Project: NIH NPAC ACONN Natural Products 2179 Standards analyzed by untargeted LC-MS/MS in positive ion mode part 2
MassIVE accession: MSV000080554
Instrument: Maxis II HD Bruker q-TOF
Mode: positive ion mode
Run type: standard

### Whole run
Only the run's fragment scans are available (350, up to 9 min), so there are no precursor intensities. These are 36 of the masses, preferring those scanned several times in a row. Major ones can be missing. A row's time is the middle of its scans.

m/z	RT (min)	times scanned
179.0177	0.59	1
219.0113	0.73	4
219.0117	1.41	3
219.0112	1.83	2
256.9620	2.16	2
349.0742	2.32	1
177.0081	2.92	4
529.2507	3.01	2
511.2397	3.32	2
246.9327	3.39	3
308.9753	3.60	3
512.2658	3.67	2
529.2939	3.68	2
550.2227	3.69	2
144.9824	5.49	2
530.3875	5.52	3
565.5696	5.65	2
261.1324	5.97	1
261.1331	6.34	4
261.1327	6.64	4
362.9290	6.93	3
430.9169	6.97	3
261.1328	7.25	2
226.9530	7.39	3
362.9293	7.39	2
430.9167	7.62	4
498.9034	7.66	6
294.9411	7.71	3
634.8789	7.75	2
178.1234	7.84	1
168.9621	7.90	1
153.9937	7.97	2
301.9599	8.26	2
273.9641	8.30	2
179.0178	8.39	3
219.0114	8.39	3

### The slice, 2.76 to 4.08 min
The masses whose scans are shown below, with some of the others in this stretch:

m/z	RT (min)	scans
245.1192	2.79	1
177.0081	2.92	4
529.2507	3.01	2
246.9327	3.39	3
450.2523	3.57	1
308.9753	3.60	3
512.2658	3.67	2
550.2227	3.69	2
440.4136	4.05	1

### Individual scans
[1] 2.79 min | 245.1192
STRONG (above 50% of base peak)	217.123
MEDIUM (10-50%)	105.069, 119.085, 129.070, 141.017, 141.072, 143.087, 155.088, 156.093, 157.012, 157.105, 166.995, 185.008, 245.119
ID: Composition C15H17O3+; not identified further. Confidence 0.91.

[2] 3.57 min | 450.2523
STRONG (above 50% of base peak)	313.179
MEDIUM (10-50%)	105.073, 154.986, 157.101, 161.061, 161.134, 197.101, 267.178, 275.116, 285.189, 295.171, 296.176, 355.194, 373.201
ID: Composition C24H36NO7+; not identified further. Confidence 0.90. Likely class: Naphthofurans.

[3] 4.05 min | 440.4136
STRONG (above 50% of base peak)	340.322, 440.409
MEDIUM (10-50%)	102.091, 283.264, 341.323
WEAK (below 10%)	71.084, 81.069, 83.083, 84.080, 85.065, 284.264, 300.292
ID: C27H54NO3+; most likely C27H53NO3 as [M+H]+. No structure assigned. Confidence 0.94.
Ranked candidates for C27H53NO3 [M+H]+: CCCCCCCCCCCCCCCC(=O)OCCN1C(C)(C)CC(O)CC1(C)C (in silico) (20%) | something else (80%)

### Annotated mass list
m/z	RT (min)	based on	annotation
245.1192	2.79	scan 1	C15H17O3+
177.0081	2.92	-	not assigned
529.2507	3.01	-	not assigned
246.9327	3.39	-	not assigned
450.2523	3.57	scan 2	C24H36NO7+
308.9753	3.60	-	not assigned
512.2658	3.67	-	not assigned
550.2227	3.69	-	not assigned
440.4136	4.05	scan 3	probably C27H53NO3 [M+H]+